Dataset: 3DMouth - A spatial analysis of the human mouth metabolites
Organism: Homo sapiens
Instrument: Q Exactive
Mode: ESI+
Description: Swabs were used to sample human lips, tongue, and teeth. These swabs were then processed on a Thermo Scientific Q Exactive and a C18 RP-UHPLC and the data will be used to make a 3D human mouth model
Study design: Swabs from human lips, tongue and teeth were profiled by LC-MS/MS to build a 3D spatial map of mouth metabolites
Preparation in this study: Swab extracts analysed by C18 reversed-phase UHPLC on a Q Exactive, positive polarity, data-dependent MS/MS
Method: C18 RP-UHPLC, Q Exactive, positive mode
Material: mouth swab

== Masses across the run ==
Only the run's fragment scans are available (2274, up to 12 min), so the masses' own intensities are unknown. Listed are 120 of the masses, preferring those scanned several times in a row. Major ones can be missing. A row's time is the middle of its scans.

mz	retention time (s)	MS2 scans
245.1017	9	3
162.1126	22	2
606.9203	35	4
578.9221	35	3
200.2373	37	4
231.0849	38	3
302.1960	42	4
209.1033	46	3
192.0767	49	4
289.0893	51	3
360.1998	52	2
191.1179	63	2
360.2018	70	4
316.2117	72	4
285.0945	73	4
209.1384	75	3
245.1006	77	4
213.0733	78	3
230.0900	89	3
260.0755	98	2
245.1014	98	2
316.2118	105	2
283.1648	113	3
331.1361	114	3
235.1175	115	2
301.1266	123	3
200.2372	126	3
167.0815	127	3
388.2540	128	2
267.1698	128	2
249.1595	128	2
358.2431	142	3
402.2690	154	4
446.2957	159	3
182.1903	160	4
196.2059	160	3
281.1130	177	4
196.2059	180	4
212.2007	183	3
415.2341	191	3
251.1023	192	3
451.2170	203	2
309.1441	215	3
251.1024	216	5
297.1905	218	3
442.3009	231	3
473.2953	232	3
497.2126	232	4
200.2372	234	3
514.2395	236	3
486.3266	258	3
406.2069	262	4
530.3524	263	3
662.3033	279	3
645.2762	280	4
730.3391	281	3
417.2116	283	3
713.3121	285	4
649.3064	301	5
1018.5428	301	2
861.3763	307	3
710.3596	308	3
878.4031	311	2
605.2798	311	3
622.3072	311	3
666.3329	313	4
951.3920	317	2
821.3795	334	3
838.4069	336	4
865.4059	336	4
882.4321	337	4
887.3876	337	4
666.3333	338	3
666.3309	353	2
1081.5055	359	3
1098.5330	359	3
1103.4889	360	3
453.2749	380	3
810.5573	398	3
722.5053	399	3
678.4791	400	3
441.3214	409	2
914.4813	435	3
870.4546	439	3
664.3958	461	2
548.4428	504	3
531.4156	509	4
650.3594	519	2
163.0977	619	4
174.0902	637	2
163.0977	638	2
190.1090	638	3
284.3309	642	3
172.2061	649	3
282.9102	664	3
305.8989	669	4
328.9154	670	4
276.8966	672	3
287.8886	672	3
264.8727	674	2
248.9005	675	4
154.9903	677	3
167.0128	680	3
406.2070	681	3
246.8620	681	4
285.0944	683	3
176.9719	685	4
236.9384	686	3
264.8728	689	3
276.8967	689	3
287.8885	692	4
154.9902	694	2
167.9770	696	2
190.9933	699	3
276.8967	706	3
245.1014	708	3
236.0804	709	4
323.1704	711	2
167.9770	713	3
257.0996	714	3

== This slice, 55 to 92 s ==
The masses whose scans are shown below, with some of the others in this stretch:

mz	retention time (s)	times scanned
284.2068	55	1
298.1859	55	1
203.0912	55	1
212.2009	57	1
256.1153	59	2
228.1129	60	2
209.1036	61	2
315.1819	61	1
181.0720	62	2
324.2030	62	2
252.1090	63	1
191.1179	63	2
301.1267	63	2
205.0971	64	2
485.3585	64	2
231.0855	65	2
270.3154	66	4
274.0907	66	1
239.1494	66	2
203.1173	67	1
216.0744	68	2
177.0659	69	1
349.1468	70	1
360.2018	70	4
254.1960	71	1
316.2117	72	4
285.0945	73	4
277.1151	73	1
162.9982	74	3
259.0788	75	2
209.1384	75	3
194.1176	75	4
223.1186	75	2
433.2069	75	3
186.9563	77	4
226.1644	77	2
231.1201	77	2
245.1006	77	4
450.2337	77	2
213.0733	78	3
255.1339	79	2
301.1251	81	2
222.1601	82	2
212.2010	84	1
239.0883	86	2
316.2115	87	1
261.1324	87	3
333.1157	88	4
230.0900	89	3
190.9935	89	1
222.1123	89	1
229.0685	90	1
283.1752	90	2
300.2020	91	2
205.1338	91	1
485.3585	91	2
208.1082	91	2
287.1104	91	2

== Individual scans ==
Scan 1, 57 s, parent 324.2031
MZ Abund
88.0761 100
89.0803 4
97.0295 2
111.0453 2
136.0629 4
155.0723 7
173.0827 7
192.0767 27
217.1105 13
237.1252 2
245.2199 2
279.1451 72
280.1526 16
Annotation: Precursor loses C2H7N to 279.1451. Fragments with one fitting formula: 88.0761 C4H10NO+.

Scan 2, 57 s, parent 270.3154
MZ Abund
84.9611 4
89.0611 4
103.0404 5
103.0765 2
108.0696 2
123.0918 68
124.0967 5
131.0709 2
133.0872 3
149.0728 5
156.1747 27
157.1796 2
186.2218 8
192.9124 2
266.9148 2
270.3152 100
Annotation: Tentative composition C18H40N+. This scan alone may not settle the call.

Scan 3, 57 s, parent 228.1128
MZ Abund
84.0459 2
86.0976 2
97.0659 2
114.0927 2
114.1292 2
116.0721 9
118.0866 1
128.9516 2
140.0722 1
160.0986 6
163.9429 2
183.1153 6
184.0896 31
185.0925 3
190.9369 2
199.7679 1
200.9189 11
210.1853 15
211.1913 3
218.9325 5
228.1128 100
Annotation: Fragments with one fitting formula: 97.0659 C6H9O+, 86.0976 C5H12N+.

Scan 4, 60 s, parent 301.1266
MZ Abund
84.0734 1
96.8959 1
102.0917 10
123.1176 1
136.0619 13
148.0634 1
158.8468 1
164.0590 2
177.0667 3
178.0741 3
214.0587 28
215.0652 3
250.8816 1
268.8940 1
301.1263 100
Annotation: Likely formula C13H18N4O3 ([M+Na]+, ion C13H18N4NaO3+). This ion alone may not settle the call.
Peak formulas, by exact mass:
  m/z 301.1263 C13H18N4NaO3+ precursor
  m/z 214.0587 C9H9N3NaO2+ (C4H9NO lost)
  m/z 178.0741 C9H10N2O2+•
  m/z 102.0917 C5H12NO+

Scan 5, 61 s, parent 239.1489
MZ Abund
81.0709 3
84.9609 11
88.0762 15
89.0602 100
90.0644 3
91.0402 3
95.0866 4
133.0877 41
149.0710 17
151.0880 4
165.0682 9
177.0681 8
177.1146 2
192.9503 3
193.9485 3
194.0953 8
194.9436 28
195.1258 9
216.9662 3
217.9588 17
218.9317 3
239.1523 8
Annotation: The ion is C10H23O6+. This scan alone may not settle the call.

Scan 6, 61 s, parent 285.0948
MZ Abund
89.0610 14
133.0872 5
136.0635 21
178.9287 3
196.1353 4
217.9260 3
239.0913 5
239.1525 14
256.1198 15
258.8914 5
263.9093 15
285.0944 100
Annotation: Tentative composition C11H18NaO7+. This ion alone may not settle the call.

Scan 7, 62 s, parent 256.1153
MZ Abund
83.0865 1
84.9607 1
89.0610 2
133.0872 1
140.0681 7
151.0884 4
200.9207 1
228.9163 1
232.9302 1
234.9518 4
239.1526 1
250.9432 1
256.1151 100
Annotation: Tentative composition C10H19NNaO5+.

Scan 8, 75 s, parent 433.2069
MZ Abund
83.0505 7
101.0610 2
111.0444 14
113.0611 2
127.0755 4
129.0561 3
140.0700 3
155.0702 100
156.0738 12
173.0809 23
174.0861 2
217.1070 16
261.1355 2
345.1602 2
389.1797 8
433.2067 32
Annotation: [M+H]+ of C20H32O10; best candidate, uncertain: 1,4,7,14,17,20-hexaoxacyclohexacosane-8,13,21,26-tetrone, O=C1CCCCC(=O)OCCOCCOC(=O)CCCCC(=O)OCCOCCO1. Likely class: Carboxylic acids and derivatives.
Candidates for C20H32O10 [M+H]+, with the chance of each:
  1,4,7,14,17,20-hexaoxacyclohexacosane-8,13,21,26-tetrone, O=C1CCCCC(=O)OCCOCCOC(=O)CCCCC(=O)OCCOCCO1 (0.67)
  other (0.33)
Peak formulas, by exact mass:
  m/z 433.2067 C20H33O10+ precursor
  m/z 389.1797 C18H29O9+ (C2H4O lost)
  m/z 217.1070 C10H17O5+
  m/z 173.0809 C8H13O4+
  m/z 127.0755 C7H11O2+
  m/z 111.0444 C6H7O2+

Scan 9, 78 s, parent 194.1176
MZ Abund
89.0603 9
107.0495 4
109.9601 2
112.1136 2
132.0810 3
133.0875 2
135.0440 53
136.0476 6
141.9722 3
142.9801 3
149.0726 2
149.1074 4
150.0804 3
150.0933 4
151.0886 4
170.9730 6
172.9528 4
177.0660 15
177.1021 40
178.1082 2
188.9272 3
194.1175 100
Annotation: The ion is C11H16NO2+.

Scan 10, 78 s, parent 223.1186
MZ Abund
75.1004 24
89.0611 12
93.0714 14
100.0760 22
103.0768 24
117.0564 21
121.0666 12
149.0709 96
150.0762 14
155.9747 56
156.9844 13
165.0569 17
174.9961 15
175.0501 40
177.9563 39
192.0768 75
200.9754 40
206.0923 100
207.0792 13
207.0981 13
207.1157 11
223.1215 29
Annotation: Tentative composition C9H19O6+. This scan alone may not settle the call. Some main peaks are unassigned, so the spectrum may be mixed.

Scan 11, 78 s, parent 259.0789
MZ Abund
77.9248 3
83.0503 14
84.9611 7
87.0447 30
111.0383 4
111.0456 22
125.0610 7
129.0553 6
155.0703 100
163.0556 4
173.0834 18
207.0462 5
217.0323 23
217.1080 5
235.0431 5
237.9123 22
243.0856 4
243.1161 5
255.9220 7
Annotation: Precursor loses C3H6 to 217.0323. Fragments with one fitting formula: 129.0553 C6H9O3+, 87.0447 C4H7O2+, 83.0503 C5H7O+.

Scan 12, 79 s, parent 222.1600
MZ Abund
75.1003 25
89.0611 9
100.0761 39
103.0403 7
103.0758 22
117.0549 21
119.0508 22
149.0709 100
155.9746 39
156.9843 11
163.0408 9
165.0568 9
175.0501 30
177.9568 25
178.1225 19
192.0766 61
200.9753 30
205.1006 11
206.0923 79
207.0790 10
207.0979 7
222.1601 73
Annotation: Likely formula C12H19N3O ([M+H]+, ion C12H20N3O+). Some main peaks are unassigned, so the spectrum may be mixed.

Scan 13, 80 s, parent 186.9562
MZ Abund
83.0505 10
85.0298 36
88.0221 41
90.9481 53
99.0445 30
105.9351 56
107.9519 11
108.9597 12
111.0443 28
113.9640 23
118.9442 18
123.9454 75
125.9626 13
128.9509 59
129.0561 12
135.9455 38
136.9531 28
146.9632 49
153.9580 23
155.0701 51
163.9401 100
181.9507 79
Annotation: Reads as inorganic or metal-containing ion.

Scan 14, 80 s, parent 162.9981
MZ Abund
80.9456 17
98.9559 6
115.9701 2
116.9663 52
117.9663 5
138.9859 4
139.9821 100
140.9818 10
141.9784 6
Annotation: Reads as inorganic or metal-containing ion.

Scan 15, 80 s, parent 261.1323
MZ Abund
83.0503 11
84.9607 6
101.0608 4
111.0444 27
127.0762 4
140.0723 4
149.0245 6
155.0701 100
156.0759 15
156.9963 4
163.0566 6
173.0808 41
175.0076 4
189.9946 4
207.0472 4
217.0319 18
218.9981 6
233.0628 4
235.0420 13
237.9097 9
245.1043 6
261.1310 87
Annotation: Probably not a sample metabolite as such: magnesium adduct ion, MgC12H19N3O2+.

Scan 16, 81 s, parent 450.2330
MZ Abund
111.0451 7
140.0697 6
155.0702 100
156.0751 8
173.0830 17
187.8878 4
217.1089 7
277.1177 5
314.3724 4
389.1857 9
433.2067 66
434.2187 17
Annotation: Likely 1,4,7,14,17,20-hexaoxacyclohexacosane-8,13,21,26-tetrone, O=C1CCCCC(=O)OCCOCCOC(=O)CCCCC(=O)OCCOCCO1 (C20H32O10, [M+NH4]+).
Candidates for C20H32O10 [M+NH4]+, with the chance of each:
  1,4,7,14,17,20-hexaoxacyclohexacosane-8,13,21,26-tetrone, O=C1CCCCC(=O)OCCOCCOC(=O)CCCCC(=O)OCCOCCO1 (0.71)
  other (0.29)
Peak formulas, by exact mass:
  m/z 433.2067 C20H33O10+ (NH3 lost)
  m/z 217.1089 C10H17O5+
  m/z 173.0830 C11H11NO+•
  m/z 111.0451 C6H7O2+

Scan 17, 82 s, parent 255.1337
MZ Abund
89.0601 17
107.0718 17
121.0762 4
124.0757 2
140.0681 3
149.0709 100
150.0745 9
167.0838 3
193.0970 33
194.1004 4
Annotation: [M+H]+ of C12H18N2O4; a weak lead is Cc1ccc(NC(=O)OCCOCCO)cc1N or something close to it.
Candidates for C12H18N2O4 [M+H]+, with the chance of each:
  Cc1ccc(NC(=O)OCCOCCO)cc1N (0.39)
  Cc1ccc(N)cc1NC(=O)OCCOCCO (0.21)
  Cc1c(N)cccc1NC(=O)OCCOCCO (0.15)
  other (0.25)
Peak formulas, by exact mass:
  m/z 193.0970 C10H13N2O2+ (C2H6O2 lost)
  m/z 149.0709 C8H9N2O+
  m/z 121.0762 C7H9N2+
  m/z 89.0601 C4H9O2+

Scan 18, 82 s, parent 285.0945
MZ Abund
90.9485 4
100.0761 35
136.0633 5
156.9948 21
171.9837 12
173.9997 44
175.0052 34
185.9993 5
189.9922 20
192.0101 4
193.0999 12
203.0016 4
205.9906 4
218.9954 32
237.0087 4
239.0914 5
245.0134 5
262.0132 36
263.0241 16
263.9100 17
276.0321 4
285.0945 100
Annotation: No confident match or formula.

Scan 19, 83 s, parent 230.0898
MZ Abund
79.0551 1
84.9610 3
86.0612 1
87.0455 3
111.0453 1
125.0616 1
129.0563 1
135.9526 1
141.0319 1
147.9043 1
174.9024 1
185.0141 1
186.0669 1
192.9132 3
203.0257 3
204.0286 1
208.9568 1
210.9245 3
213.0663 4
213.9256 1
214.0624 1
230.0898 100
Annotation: The ion is C10H13N3NaO2+. This ion alone may not settle the call.

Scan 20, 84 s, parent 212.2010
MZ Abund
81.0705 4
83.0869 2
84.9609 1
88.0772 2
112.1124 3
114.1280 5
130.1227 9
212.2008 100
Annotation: Likely formula C13H25NO ([M+H]+, ion C13H26NO+).
Candidates for C13H25NO [M+H]+, with the chance of each:
  N-cyclohexyl-N,4-dimethylpentanamide, CC(C)CCC(=O)N(C)C1CCCCC1 (0.11)
  other (0.89)
Peak formulas, by exact mass:
  m/z 212.2008 C13H26NO+ precursor
  m/z 130.1227 C7H16NO+ (C6H10 lost)
  m/z 114.1280 C7H16N+ (C6H10O lost)
  m/z 112.1124 C7H14N+
  m/z 81.0705 C6H9+

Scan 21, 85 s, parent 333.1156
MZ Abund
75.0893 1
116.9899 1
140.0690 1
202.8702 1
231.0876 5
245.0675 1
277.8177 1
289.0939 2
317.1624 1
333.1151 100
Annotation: Tentative composition C12H22NaO9+. This scan alone may not settle the call.

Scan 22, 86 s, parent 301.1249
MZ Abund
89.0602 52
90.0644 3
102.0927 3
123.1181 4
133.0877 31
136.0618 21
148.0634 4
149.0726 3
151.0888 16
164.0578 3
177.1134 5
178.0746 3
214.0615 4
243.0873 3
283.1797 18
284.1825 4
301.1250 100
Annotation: Fragments with one fitting formula: 123.1181 C9H15+, 89.0602 C4H9O2+. Possible markers: 89.0602 (polyethylene glycol unit).

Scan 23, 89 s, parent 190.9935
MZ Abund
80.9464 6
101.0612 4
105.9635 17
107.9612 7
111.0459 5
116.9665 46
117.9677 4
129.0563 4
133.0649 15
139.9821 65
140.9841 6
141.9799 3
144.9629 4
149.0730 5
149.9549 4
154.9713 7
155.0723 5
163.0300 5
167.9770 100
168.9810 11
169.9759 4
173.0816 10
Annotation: Reads as inorganic or metal-containing ion.

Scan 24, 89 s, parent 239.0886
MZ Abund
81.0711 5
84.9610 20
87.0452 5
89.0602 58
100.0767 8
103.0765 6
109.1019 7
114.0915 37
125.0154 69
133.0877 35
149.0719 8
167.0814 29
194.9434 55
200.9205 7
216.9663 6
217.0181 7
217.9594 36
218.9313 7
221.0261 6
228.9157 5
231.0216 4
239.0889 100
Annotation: Tentative composition C10H16NaO5+. This ion alone may not settle the call. Some main peaks are unassigned, so the spectrum may be mixed.

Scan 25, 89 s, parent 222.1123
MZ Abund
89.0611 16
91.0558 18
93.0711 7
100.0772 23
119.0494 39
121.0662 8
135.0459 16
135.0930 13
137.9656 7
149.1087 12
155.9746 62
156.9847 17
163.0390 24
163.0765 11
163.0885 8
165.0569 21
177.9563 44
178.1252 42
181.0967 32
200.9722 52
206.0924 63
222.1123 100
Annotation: The ion is C12H16NO3+. This scan alone may not settle the call.

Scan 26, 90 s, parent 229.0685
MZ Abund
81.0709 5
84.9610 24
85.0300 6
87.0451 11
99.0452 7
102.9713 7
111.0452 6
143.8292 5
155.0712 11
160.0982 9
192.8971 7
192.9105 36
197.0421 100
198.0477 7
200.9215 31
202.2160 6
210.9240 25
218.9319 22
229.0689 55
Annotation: Precursor loses CH4O to 197.0421. Fragments with one fitting formula: 99.0452 C5H7O2+, 87.0451 C4H7O2+.

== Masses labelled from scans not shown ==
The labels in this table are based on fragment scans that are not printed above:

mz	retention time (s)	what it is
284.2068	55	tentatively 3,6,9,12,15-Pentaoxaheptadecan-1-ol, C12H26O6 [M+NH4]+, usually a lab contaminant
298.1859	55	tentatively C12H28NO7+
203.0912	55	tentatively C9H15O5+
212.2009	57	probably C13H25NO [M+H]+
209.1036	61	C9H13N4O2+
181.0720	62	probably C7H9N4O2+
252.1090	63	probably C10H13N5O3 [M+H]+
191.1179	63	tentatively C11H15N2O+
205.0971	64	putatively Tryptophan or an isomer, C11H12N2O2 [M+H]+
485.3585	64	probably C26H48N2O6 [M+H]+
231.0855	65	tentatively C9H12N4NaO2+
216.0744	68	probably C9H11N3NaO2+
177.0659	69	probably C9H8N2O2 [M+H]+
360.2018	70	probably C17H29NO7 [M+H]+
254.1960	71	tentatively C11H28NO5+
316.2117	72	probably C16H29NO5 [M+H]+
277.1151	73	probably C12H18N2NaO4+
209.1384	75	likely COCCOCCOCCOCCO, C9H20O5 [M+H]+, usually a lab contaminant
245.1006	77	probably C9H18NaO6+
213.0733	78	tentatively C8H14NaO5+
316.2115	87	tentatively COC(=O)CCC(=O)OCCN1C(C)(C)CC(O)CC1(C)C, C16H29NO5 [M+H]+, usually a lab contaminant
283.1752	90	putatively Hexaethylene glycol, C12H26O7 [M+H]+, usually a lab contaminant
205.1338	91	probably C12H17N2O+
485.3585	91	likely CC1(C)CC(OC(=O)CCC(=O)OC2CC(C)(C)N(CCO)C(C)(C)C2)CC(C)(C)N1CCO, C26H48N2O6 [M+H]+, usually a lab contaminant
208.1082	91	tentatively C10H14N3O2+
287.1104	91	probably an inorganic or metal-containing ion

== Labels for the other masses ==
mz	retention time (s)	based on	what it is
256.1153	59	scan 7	tentatively C10H19NNaO5+
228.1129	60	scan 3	unknown
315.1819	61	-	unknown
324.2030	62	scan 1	unknown
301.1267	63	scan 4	probably C13H18N4O3 [M+Na]+
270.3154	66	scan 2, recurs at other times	tentatively C18H40N+ (perhaps background, or a peak's tail)
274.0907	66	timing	probably [M+Na]+ of the molecule that gives 252.1090 (C10H13N5O3)
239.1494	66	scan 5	probably C10H23O6+, in a PEG-type series, so probably a contaminant
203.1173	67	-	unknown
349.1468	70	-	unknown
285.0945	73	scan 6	tentatively C11H18NaO7+
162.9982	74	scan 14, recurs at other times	probably an inorganic or metal-containing ion (perhaps background, or a peak's tail)
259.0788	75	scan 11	unknown
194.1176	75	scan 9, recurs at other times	probably C11H16NO2+ (perhaps background, or a peak's tail)
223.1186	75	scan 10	tentatively C9H19O6+ (the spectrum may be mixed)
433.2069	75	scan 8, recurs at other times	tentatively 1,4,7,14,17,20-hexaoxacyclohexacosane-8,13,21,26-tetrone, C20H32O10 [M+H]+, usually a lab contaminant (perhaps background, or a peak's tail)
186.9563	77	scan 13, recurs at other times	probably an inorganic or metal-containing ion (perhaps background, or a peak's tail)
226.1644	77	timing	probably [M+NH4]+ of the molecule that gives 209.1384 (likely COCCOCCOCCOCCO), usually a lab contaminant
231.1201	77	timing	probably [M+Na]+ of the molecule that gives 209.1384 (likely COCCOCCOCCOCCO), usually a lab contaminant
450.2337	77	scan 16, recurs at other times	likely 1,4,7,14,17,20-hexaoxacyclohexacosane-8,13,21,26-tetrone, C20H32O10 [M+NH4]+, usually a lab contaminant (perhaps background, or a peak's tail)
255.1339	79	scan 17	tentatively Cc1ccc(NC(=O)OCCOCCO)cc1N or an isomer, C12H18N2O4 [M+H]+
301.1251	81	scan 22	unknown
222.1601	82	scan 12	probably C12H19N3O [M+H]+ (the spectrum may be mixed)
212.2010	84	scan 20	probably C13H25NO [M+H]+
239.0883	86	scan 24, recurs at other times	tentatively C10H16NaO5+ (the spectrum may be mixed) (perhaps background, or a peak's tail)
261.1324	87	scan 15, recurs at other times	probably a magnesium adduct ion (perhaps background, or a peak's tail)
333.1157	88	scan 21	tentatively C12H22NaO9+
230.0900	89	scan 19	probably C10H13N3NaO2+
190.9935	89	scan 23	probably an inorganic or metal-containing ion
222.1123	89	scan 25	probably C12H16NO3+
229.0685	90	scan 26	unknown
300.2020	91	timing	probably [M+NH4]+ of the molecule that gives 283.1752 (putatively Hexaethylene glycol), usually a lab contaminant

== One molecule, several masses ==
- At 63 s, 2 masses probably come from one molecule, C10H13N5O3: 252.1090 [M+H]+ and 274.0907 [M+Na]+.
- At 75 s, 3 masses probably come from one molecule, likely COCCOCCOCCOCCO (C9H20O5), usually a lab contaminant: 209.1384 [M+H]+, 231.1201 [M+Na]+ and 226.1644 [M+NH4]+.
- At 90 s, 2 masses probably come from one molecule, putatively Hexaethylene glycol (C12H26O7), usually a lab contaminant: 283.1752 [M+H]+ and 300.2020 [M+NH4]+.